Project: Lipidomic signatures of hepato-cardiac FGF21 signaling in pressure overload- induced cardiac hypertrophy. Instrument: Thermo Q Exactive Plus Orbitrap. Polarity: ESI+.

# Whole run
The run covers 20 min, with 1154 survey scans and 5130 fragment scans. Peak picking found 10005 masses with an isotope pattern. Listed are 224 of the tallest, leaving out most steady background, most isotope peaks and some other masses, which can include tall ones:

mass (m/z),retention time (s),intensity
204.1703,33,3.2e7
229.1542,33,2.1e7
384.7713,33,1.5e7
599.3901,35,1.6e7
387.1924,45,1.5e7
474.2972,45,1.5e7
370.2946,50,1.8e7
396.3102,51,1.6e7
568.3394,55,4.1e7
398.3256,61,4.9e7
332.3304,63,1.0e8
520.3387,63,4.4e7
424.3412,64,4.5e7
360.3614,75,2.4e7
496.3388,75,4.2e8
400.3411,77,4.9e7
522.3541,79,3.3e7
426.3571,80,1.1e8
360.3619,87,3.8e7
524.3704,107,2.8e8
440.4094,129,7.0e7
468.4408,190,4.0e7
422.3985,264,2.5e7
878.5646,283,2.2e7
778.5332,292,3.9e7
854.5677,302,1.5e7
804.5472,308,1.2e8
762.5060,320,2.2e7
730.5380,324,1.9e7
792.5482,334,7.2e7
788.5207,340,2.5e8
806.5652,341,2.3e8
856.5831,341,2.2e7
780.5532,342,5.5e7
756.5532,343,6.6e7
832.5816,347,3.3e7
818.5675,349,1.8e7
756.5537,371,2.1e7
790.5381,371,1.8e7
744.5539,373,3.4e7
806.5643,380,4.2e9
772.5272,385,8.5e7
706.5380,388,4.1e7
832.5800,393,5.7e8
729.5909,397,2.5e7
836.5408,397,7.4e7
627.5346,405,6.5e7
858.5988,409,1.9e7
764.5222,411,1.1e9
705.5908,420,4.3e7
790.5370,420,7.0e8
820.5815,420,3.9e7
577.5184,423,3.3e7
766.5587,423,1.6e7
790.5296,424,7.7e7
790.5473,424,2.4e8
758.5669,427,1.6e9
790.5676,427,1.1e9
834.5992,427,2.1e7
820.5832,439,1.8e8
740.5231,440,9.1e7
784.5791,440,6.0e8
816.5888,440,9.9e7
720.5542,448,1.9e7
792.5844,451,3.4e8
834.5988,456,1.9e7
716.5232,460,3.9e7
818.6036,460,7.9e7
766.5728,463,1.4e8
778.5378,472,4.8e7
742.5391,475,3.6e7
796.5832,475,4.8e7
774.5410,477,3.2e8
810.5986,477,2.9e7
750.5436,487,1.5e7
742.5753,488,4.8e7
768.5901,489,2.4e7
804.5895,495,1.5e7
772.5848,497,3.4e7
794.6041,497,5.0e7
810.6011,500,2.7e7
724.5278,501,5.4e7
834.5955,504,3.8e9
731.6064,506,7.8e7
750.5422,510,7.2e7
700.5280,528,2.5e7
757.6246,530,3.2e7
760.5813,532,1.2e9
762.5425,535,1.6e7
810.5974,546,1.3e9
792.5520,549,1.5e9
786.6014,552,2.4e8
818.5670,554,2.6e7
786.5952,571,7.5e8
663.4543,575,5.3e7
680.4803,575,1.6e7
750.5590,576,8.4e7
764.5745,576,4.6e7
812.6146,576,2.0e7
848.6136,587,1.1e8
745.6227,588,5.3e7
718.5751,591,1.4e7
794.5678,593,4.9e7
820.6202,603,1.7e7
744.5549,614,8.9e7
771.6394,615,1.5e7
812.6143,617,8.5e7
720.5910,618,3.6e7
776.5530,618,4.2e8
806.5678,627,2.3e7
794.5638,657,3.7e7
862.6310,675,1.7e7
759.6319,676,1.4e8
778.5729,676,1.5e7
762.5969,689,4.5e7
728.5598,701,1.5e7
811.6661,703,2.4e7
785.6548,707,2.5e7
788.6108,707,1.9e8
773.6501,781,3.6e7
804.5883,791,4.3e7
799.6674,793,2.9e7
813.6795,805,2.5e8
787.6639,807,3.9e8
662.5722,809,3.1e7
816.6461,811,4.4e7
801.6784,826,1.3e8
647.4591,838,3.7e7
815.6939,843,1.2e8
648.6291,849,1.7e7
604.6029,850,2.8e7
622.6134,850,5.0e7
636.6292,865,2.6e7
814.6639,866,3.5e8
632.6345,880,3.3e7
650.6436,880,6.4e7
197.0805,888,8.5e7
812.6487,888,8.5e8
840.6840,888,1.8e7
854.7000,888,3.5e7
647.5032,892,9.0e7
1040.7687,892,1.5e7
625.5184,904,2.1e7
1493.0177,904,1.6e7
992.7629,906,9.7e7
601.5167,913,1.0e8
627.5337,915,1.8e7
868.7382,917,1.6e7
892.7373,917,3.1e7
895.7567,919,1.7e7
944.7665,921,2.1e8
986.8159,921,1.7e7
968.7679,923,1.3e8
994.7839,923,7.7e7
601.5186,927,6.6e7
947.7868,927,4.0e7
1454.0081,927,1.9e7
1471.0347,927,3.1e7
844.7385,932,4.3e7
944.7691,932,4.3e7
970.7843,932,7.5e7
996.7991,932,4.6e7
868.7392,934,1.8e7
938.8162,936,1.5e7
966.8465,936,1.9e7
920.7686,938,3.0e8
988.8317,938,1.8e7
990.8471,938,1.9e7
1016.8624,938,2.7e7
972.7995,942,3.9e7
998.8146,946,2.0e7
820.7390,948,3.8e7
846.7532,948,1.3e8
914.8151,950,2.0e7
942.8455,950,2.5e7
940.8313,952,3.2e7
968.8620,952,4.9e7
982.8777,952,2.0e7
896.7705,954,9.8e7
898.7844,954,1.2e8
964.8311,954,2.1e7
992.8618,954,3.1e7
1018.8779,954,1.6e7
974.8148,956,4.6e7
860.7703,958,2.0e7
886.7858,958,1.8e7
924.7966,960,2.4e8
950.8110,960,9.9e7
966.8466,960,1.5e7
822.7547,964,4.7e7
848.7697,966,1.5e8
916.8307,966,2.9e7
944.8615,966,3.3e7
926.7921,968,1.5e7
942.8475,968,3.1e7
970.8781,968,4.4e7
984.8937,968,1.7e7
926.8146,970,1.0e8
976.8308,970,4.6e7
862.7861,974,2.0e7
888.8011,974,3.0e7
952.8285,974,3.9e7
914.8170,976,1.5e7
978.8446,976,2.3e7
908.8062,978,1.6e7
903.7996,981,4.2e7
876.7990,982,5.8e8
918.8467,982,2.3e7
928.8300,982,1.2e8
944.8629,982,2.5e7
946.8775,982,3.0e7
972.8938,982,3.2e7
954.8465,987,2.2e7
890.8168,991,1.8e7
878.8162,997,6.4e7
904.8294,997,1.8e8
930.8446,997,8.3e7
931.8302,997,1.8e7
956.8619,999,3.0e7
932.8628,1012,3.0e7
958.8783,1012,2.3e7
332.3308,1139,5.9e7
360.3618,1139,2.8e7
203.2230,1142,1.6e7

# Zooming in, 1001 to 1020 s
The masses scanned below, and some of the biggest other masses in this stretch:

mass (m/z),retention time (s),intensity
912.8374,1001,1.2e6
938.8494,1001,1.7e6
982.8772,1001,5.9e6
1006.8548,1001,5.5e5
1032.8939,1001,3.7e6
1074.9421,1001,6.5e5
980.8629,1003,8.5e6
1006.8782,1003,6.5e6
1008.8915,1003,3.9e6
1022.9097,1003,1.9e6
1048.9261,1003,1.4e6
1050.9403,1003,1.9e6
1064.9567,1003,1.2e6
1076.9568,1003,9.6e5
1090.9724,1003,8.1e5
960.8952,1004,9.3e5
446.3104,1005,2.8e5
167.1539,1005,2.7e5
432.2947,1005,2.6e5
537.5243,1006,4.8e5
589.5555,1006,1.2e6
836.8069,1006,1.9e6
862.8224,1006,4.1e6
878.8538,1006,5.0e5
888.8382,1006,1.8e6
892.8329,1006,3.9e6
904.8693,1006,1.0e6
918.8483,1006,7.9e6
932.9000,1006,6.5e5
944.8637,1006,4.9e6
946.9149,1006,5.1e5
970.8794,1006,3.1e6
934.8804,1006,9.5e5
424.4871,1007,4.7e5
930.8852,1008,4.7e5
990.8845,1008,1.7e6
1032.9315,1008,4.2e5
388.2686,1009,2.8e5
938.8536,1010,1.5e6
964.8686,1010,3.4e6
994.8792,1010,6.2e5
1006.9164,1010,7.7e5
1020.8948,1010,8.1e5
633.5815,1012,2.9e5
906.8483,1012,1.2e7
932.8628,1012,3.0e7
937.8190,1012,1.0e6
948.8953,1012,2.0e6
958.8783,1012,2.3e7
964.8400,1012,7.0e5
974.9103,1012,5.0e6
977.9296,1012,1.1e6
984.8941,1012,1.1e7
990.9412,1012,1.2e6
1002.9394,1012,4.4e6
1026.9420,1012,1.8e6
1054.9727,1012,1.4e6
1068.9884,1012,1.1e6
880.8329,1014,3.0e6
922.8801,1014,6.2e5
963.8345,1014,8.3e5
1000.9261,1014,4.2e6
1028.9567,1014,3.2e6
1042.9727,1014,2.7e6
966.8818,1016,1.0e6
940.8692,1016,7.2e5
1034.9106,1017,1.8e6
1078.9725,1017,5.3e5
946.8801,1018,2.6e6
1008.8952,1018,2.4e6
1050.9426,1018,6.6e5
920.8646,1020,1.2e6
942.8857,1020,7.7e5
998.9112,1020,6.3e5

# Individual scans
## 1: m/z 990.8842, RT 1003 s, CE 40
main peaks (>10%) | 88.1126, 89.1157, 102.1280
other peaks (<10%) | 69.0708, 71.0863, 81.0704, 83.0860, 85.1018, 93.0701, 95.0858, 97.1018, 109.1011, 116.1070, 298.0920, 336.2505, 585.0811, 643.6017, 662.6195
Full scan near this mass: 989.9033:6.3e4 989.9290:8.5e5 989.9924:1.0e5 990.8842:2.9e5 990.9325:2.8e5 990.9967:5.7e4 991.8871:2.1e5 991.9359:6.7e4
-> Ion formula probably C65H116NO5+. This ion alone may not settle the call. (p = 0.74) The spectrum may be mixed.
Annotated peaks: 69.0708 C5H9+ | 71.0863 C5H11+ | 81.0704 C6H9+ | 83.0860 C6H11+ | 85.1018 C6H13+ | 88.1126 C5H14N+ | 93.0701 C7H9+ | 95.0858 C7H11+ | 97.1018 C7H13+ | 102.1280 C6H16N+ | 109.1011 C8H13+ | 116.1070 C6H14NO+ | 643.6017 C43H79O3+

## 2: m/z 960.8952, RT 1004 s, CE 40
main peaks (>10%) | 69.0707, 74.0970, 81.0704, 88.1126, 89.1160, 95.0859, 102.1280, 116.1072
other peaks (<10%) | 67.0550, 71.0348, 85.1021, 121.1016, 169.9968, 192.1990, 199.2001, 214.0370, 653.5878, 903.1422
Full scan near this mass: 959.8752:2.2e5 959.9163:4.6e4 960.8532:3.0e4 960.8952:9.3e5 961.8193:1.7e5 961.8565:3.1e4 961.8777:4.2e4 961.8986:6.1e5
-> Ion formula probably C61H118NO6+. (p = 0.53).
Annotated peaks: 67.0550 C5H7+ | 69.0707 C5H9+ | 81.0704 C6H9+ | 85.1021 C6H13+ | 95.0859 C7H11+ | 121.1016 C9H13+

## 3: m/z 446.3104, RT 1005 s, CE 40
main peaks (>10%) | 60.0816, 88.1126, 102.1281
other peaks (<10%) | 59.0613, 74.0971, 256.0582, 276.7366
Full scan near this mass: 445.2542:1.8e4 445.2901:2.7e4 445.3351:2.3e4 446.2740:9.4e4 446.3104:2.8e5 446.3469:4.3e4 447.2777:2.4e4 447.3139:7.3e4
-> Formula candidates: C23H44NO7+, score 0.80. If C23H44NO7+: fragments: 102.1281 C6H16N+, 88.1126 C5H14N+, 74.0971 C4H12N+, 60.0816 C3H10N+.

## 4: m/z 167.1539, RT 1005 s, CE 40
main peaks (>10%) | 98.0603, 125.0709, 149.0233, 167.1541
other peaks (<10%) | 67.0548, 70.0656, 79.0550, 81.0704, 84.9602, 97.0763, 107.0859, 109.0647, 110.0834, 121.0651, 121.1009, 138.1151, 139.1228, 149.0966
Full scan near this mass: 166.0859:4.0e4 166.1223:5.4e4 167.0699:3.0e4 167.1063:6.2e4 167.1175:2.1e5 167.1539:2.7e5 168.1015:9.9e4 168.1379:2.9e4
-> Ion formula probably C10H19N2+. The spectrum may be mixed.

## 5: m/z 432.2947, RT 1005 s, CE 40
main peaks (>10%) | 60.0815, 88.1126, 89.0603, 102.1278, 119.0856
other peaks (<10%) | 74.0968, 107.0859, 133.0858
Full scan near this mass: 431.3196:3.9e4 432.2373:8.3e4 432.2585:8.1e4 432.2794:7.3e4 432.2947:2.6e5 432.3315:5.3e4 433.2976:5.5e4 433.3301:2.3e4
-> Formula candidates: C22H42NO7+, score 0.91. If C22H42NO7+: assigned product ions: 133.0858 C6H13O3+, 119.0856 C9H11+, 107.0859 C8H11+, 102.1278 C6H16N+, 89.0603 C4H9O2+, 88.1126 C5H14N+, 74.0968 C4H12N+, 60.0815 C3H10N+. The spectrum may be mixed.

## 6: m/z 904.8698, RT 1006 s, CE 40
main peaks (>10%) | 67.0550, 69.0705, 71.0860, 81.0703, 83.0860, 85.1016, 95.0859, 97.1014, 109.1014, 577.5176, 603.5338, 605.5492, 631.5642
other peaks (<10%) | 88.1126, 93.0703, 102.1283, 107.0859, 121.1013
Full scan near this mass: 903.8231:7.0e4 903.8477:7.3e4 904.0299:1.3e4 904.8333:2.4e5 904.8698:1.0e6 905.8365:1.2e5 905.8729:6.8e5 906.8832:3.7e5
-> Small ions: 121.1013 C9H13+, 109.1014 C8H13+, 107.0859 C8H11+, 102.1283 C6H16N+, 97.1014 C7H13+, 95.0859 C7H11+, 93.0703 C7H9+, 88.1126 C5H14N+, 85.1016 C6H13+, 83.0860 C6H11+, 81.0703 C6H9+, 71.0860 C5H11+, 69.0705 C5H9+, 67.0550 C5H7+.

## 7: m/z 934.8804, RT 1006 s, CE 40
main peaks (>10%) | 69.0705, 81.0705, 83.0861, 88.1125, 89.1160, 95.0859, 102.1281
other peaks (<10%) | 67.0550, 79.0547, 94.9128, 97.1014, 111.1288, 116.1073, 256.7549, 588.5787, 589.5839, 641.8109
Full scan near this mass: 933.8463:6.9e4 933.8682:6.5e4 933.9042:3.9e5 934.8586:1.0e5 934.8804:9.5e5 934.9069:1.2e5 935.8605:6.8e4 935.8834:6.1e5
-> Ion formula probably C59H116NO6+. (p = 0.61).
Annotated peaks: 67.0550 C5H7+ | 69.0705 C5H9+ | 79.0547 C6H7+ | 81.0705 C6H9+ | 83.0861 C6H11+ | 95.0859 C7H11+ | 97.1014 C7H13+

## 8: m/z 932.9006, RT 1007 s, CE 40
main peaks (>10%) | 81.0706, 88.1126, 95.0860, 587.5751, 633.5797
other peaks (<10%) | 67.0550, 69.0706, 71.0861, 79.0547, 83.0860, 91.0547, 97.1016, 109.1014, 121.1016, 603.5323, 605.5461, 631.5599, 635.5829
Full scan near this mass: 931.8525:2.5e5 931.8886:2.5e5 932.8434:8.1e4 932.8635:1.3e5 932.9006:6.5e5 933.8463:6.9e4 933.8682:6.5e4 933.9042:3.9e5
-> Small ions: 97.1016 C7H13+, 95.0860 C7H11+, 88.1126 C5H14N+, 83.0860 C6H11+, 81.0706 C6H9+, 69.0706 C5H9+, 67.0550 C5H7+.

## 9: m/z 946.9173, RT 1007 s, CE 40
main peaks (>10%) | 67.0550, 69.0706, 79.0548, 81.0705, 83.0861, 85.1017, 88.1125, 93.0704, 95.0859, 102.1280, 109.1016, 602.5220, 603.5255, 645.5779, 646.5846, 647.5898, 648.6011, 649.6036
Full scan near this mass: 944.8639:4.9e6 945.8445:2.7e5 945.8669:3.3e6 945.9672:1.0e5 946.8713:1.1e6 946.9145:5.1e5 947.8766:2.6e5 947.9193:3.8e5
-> Small ions: 109.1016 C8H13+, 102.1280 C6H16N+, 95.0859 C7H11+, 93.0704 C7H9+, 88.1125 C5H14N+, 85.1017 C6H13+, 83.0861 C6H11+, 81.0705 C6H9+, 79.0548 C6H7+, 69.0706 C5H9+, 67.0550 C5H7+. The spectrum may be mixed.

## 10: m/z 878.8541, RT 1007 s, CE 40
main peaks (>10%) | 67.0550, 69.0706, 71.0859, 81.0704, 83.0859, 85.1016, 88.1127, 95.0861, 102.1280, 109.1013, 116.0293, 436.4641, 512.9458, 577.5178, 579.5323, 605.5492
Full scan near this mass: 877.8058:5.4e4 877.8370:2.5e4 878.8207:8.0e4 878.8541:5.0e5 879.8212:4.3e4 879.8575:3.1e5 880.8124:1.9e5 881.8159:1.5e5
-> Small ions: 109.1013 C8H13+, 102.1280 C6H16N+, 95.0861 C7H11+, 88.1127 C5H14N+, 85.1016 C6H13+, 83.0859 C6H11+, 81.0704 C6H9+, 71.0859 C5H11+, 69.0706 C5H9+, 67.0550 C5H7+.

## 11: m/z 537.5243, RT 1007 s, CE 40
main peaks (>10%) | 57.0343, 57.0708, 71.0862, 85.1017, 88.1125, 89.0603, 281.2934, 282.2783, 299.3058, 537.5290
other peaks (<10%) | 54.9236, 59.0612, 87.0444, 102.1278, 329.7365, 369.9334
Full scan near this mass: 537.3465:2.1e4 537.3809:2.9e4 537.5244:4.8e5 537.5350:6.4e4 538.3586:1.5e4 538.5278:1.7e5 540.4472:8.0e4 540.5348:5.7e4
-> Small ions: 102.1278 C6H16N+, 89.0603 C4H9O2+, 88.1125 C5H14N+, 87.0444 C4H7O2+, 85.1017 C6H13+, 71.0862 C5H11+, 59.0612 C2H7N2+, 57.0708 C4H9+, 57.0343 C3H5O+.

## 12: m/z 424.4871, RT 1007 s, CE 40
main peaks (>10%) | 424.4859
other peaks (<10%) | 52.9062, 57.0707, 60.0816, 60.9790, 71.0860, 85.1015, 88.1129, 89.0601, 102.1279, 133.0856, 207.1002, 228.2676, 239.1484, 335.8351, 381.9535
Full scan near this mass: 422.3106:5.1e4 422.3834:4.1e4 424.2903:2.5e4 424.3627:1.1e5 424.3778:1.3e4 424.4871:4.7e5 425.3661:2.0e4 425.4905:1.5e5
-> Small ions: 102.1279 C6H16N+, 89.0601 C4H9O2+, 88.1129 C5H14N+, 85.1015 C6H13+, 71.0860 C5H11+, 60.0816 C3H10N+, 57.0707 C4H9+.

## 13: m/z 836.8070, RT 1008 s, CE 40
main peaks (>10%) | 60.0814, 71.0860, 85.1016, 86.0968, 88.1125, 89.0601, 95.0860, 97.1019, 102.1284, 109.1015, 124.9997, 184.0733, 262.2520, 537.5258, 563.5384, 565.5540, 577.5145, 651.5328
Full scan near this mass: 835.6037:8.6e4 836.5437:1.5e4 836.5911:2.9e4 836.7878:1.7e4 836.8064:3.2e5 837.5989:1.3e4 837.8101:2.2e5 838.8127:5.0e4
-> Small ions: 109.1015 C8H13+, 102.1284 C6H16N+, 97.1019 C7H13+, 95.0860 C7H11+, 89.0601 C4H9O2+, 88.1125 C5H14N+, 86.0968 C5H12N+, 85.1016 C6H13+, 71.0860 C5H11+, 60.0814 C3H10N+.

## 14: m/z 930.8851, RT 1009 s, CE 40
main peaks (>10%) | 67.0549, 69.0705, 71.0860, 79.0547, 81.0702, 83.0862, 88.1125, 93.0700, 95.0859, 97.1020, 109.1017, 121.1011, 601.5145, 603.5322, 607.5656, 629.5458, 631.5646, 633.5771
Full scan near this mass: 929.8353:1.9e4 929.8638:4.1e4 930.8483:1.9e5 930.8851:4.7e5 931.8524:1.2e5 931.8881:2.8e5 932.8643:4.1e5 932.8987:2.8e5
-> Ion formula probably C60H116NO5+. This ion alone may not settle the call. (p = 0.70).
Annotated peaks: 67.0549 C5H7+ | 69.0705 C5H9+ | 71.0860 C5H11+ | 79.0547 C6H7+ | 81.0702 C6H9+ | 83.0862 C6H11+ | 88.1125 C5H14N+ | 93.0700 C7H9+ | 95.0859 C7H11+ | 97.1020 C7H13+ | 109.1017 C8H13+ | 121.1011 C9H13+ | 607.5656 C39H75O4+ | 631.5646 C41H75O4+

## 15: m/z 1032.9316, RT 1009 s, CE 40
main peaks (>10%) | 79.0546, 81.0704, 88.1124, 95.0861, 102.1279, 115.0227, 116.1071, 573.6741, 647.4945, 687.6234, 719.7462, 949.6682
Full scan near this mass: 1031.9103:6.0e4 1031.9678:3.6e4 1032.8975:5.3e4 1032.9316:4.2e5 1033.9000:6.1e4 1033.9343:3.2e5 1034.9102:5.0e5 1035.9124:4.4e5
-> Ion formula probably C68H122NO5+. This ion alone may not settle the call. (p = 0.65).
Annotated peaks: 79.0546 C6H7+ | 81.0704 C6H9+ | 88.1124 C5H14N+ | 95.0861 C7H11+ | 102.1279 C6H16N+ | 116.1071 C6H14NO+ | 719.7462 C52H95+

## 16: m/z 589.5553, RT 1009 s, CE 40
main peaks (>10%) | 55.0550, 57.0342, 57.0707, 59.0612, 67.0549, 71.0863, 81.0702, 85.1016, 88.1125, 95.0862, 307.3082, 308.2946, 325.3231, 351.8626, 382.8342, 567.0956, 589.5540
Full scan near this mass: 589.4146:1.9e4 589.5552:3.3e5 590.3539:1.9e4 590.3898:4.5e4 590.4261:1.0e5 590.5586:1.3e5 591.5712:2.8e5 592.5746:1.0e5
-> The ion is C39H73O3+. A better scan would help confirm this.

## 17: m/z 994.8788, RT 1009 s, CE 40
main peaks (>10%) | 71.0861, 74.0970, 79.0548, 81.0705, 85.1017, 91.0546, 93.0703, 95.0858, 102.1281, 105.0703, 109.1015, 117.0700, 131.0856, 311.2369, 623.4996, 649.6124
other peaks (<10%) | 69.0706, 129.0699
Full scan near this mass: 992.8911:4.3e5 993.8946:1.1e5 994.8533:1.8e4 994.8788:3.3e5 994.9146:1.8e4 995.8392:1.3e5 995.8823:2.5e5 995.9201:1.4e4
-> The ion is C64H116NO6+. (p = 0.99). Likely class: Glycerolipids.
Annotated peaks: 69.0706 C5H9+ | 71.0861 C5H11+ | 79.0548 C6H7+ | 81.0705 C6H9+ | 85.1017 C6H13+ | 91.0546 C7H7+ | 93.0703 C7H9+ | 95.0858 C7H11+ | 105.0703 C8H9+ | 109.1015 C8H13+ | 117.0700 C9H9+ | 129.0699 C10H9+ | 131.0856 C10H11+ | 311.2369 C22H31O+ | 649.6124 C42H81O4+

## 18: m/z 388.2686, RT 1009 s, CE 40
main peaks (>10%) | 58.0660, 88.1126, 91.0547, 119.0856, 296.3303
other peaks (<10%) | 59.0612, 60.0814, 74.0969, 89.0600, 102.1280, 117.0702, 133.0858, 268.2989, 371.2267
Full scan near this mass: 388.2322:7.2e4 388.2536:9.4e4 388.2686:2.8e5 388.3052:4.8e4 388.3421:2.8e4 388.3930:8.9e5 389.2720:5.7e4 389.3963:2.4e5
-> Formula candidates: C20H38NO6+, score 0.89. If C20H38NO6+: fragment formulas: 133.0858 C6H13O3+, 119.0856 C9H11+, 102.1280 C6H16N+, 91.0547 C7H7+, 89.0600 C4H9O2+, 88.1126 C5H14N+, 60.0814 C3H10N+, 58.0660 C3H8N+. The spectrum may be mixed.

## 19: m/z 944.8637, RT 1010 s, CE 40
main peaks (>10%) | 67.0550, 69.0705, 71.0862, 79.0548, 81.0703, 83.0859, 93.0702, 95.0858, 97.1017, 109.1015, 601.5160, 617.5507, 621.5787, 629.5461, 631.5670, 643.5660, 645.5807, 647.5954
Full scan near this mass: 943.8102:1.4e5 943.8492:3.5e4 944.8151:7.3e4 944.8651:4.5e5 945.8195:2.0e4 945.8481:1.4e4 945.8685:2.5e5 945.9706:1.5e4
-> The ion is C60H114NO6+. (p = 0.99).
Annotated peaks: 67.0550 C5H7+ | 69.0705 C5H9+ | 71.0862 C5H11+ | 79.0548 C6H7+ | 81.0703 C6H9+ | 83.0859 C6H11+ | 93.0702 C7H9+ | 95.0858 C7H11+ | 97.1017 C7H13+ | 109.1015 C8H13+ | 617.5507 C40H73O4+ | 631.5670 C41H75O4+ | 643.5660 C42H75O4+ | 645.5807 C42H77O4+ | 647.5954 C42H79O4+

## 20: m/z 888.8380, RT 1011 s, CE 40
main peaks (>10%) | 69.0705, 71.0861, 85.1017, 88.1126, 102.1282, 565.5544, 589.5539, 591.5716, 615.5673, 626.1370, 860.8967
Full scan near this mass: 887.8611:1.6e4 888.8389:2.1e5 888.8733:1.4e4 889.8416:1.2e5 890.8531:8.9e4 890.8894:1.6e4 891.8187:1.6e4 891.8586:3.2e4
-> Ion formula probably C57H110NO5+. (p = 0.72).
Annotated peaks: 69.0705 C5H9+ | 71.0861 C5H11+ | 85.1017 C6H13+ | 565.5544 C37H73O3+ | 589.5539 C39H73O3+ | 591.5716 C39H75O3+

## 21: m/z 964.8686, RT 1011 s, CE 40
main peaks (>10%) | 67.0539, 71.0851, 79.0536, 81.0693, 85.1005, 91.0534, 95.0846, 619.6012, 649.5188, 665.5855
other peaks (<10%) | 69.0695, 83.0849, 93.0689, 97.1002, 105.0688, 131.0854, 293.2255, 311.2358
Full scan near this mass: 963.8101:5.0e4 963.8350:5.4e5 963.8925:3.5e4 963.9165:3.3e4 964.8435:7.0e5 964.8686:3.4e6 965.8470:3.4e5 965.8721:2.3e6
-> Ion formula probably C63H114NO5+.
Annotated peaks: 67.0539 C5H7+ | 69.0695 C5H9+ | 71.0851 C5H11+ | 79.0536 C6H7+ | 81.0693 C6H9+ | 83.0849 C6H11+ | 85.1005 C6H13+ | 131.0854 C10H11+ | 619.6012 C41H79O3+ | 665.5855 C45H77O3+

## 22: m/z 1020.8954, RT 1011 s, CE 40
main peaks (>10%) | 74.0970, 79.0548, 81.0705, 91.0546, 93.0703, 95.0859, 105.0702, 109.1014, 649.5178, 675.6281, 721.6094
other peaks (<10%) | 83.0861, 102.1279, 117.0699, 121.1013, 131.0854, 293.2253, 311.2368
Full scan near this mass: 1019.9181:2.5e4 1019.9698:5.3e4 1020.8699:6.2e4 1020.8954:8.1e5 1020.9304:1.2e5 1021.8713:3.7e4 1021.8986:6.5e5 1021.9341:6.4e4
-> Ion formula probably C66H118NO6+.
Annotated peaks: 79.0548 C6H7+ | 81.0705 C6H9+ | 83.0861 C6H11+ | 91.0546 C7H7+ | 93.0703 C7H9+ | 95.0859 C7H11+ | 105.0702 C8H9+ | 109.1014 C8H13+ | 117.0699 C9H9+ | 121.1013 C9H13+ | 131.0854 C10H11+ | 311.2368 C22H31O+ | 649.5178 C43H69O4+ | 675.6281 C44H83O4+

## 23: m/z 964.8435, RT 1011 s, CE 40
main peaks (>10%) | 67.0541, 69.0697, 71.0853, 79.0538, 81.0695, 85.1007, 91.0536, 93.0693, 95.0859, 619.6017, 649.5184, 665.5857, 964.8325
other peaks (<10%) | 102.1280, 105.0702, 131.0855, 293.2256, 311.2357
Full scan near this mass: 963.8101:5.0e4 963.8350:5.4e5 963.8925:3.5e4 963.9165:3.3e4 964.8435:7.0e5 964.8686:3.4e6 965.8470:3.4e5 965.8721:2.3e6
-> Small ions: 131.0855 C10H11+, 105.0702 C8H9+, 102.1280 C6H16N+, 95.0859 C7H11+, 93.0693 C7H9+, 91.0536 C7H7+, 85.1007 C6H13+, 81.0695 C6H9+, 79.0538 C6H7+, 71.0853 C5H11+, 69.0697 C5H9+, 67.0541 C5H7+. The spectrum may be mixed.

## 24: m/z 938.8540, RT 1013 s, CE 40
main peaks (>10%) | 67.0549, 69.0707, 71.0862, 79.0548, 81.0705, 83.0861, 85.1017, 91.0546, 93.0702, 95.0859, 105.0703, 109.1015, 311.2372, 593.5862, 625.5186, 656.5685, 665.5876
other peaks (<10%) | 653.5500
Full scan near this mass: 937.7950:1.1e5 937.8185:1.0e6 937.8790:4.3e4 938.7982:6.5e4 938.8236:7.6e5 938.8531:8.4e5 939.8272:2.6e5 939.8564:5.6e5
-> The ion is C61H112NO5+. This ion alone may not settle the call. (p = 0.90).
Annotated peaks: 67.0549 C5H7+ | 69.0707 C5H9+ | 71.0862 C5H11+ | 79.0548 C6H7+ | 81.0705 C6H9+ | 83.0861 C6H11+ | 85.1017 C6H13+ | 91.0546 C7H7+ | 93.0702 C7H9+ | 95.0859 C7H11+ | 105.0703 C8H9+ | 109.1015 C8H13+ | 311.2372 C22H31O+ | 593.5862 C39H77O3+ | 625.5186 C41H69O4+ | 653.5500 C43H73O4+ | 665.5876 C45H77O3+

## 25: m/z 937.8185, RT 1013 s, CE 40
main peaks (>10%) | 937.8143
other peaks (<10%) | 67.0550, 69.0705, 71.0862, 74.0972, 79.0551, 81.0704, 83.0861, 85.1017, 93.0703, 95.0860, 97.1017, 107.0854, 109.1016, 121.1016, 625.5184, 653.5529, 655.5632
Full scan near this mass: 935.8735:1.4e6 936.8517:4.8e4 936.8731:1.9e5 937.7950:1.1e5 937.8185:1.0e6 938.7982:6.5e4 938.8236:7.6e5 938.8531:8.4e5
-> Small ions: 121.1016 C9H13+, 109.1016 C8H13+, 107.0854 C8H11+, 97.1017 C7H13+, 95.0860 C7H11+, 93.0703 C7H9+, 85.1017 C6H13+, 83.0861 C6H11+, 81.0704 C6H9+, 79.0551 C6H7+, 74.0972 C4H12N+, 71.0862 C5H11+, 69.0705 C5H9+, 67.0550 C5H7+.

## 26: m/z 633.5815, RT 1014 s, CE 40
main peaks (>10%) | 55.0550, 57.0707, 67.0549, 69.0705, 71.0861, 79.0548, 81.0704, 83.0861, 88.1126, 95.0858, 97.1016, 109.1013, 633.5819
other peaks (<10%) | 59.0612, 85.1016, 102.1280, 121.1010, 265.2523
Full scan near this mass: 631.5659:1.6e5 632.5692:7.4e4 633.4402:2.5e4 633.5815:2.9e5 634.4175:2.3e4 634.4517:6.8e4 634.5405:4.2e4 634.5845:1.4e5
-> Ion formula probably C41H77O4+.
Annotated peaks: 55.0550 C4H7+ | 57.0707 C4H9+ | 67.0549 C5H7+ | 69.0705 C5H9+ | 71.0861 C5H11+ | 79.0548 C6H7+ | 81.0704 C6H9+ | 83.0861 C6H11+ | 85.1016 C6H13+ | 95.0858 C7H11+ | 97.1016 C7H13+ | 109.1013 C8H13+ | 121.1010 C9H13+ | 265.2523 C18H33O+ | 633.5819 C41H77O4+ precursor

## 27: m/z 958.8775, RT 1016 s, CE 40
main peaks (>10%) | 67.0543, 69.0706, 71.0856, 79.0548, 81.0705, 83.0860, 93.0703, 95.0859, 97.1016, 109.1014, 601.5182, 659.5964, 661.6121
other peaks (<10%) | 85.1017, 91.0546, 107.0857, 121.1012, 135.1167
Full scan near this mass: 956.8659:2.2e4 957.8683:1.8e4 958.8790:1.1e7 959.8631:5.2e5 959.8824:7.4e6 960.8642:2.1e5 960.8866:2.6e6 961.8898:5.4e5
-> [M+NH4]+ of TG 58:3, C61H112O6 (rule-based lipid annotation).
Annotated peaks: 67.0543 C5H7+ | 69.0706 C5H9+ | 71.0856 C5H11+ | 79.0548 C6H7+ | 81.0705 C6H9+ | 83.0860 C6H11+ | 85.1017 C6H13+ | 91.0546 C7H7+ | 93.0703 C7H9+ | 95.0859 C7H11+ | 97.1016 C7H13+ | 107.0857 C8H11+ | 109.1014 C8H13+ | 121.1012 C9H13+ | 135.1167 C10H15+ | 601.5182 C39H69O4+ | 659.5964 C43H79O4+ | 661.6121 C43H81O4+

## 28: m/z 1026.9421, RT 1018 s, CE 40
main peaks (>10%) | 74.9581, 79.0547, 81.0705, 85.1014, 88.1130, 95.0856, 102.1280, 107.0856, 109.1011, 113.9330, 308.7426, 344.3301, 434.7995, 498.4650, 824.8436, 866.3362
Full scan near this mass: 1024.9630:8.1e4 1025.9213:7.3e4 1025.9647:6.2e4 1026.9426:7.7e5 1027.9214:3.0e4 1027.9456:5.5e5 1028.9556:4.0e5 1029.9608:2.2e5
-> The ion is C66H124NO6+. (p = 0.98).
Annotated peaks: 79.0547 C6H7+ | 81.0705 C6H9+ | 85.1014 C6H13+ | 95.0856 C7H11+ | 107.0856 C8H11+ | 109.1011 C8H13+ | 824.8436 C53H110NO4+

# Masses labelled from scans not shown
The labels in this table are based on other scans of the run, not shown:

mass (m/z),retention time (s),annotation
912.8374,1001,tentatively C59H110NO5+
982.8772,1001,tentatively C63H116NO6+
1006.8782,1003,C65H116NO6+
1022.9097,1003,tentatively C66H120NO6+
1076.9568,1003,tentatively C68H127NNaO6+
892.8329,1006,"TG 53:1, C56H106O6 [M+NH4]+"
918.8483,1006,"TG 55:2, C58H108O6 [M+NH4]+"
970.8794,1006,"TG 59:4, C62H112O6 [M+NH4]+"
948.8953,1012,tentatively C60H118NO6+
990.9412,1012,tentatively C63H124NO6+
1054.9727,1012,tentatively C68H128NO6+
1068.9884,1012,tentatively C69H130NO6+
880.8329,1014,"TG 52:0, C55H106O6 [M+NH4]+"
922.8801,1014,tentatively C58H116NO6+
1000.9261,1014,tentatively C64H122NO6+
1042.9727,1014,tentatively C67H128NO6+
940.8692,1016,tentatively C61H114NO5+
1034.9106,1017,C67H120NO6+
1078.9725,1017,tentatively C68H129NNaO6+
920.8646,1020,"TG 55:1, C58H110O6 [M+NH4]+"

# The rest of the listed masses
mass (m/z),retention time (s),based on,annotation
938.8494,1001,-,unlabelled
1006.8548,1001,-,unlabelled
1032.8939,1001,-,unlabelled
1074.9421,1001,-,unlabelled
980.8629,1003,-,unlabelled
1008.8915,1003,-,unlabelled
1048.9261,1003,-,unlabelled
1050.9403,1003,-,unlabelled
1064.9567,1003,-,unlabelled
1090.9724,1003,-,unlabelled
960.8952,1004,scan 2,tentatively C61H118NO6+
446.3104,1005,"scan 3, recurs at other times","unlabelled (perhaps background, or a peak's tail)"
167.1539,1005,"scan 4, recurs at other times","tentatively C10H19N2+ (the spectrum may be mixed) (perhaps background, or a peak's tail)"
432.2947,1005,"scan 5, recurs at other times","unlabelled (perhaps background, or a peak's tail)"
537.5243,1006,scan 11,unlabelled
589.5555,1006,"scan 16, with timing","C39H73O3+, probably an in-source fragment of the molecule that gives 888.8382 (tentatively C57H110NO5+)"
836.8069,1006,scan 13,unlabelled
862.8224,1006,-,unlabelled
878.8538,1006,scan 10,unlabelled
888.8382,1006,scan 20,tentatively C57H110NO5+
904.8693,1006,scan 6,unlabelled
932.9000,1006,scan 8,unlabelled
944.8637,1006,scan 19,C60H114NO6+
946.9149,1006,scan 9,unlabelled
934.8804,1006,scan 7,tentatively C59H116NO6+
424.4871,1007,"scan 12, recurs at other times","unlabelled (perhaps background, or a peak's tail)"
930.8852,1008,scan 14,tentatively C60H116NO5+
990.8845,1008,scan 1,tentatively C65H116NO5+ (the spectrum may be mixed)
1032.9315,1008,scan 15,tentatively C68H122NO5+
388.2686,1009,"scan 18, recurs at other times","unlabelled (perhaps background, or a peak's tail)"
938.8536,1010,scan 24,probably C61H112NO5+
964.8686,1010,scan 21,tentatively C63H114NO5+
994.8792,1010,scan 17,C64H116NO6+
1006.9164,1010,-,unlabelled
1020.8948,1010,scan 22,tentatively C66H118NO6+
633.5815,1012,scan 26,tentatively C41H77O4+
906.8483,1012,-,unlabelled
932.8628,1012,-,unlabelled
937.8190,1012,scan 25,unlabelled
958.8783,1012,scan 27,"TG 58:3, C61H112O6 [M+NH4]+"
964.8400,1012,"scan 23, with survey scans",probably an isotope peak of 963.8345
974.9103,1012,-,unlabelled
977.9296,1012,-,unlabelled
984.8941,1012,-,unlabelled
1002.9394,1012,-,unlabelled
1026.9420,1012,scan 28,C66H124NO6+
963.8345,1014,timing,probably [M+Na]+ of the molecule that gives 958.8783 (TG 58:3)
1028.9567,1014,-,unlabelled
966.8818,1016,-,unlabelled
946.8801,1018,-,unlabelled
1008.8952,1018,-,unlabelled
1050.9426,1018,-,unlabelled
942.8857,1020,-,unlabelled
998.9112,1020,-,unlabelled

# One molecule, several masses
- At 1012 s, 2 masses probably come from one molecule, TG 58:3 (C61H112O6): 958.8783 [M+NH4]+ and 963.8345 [M+Na]+.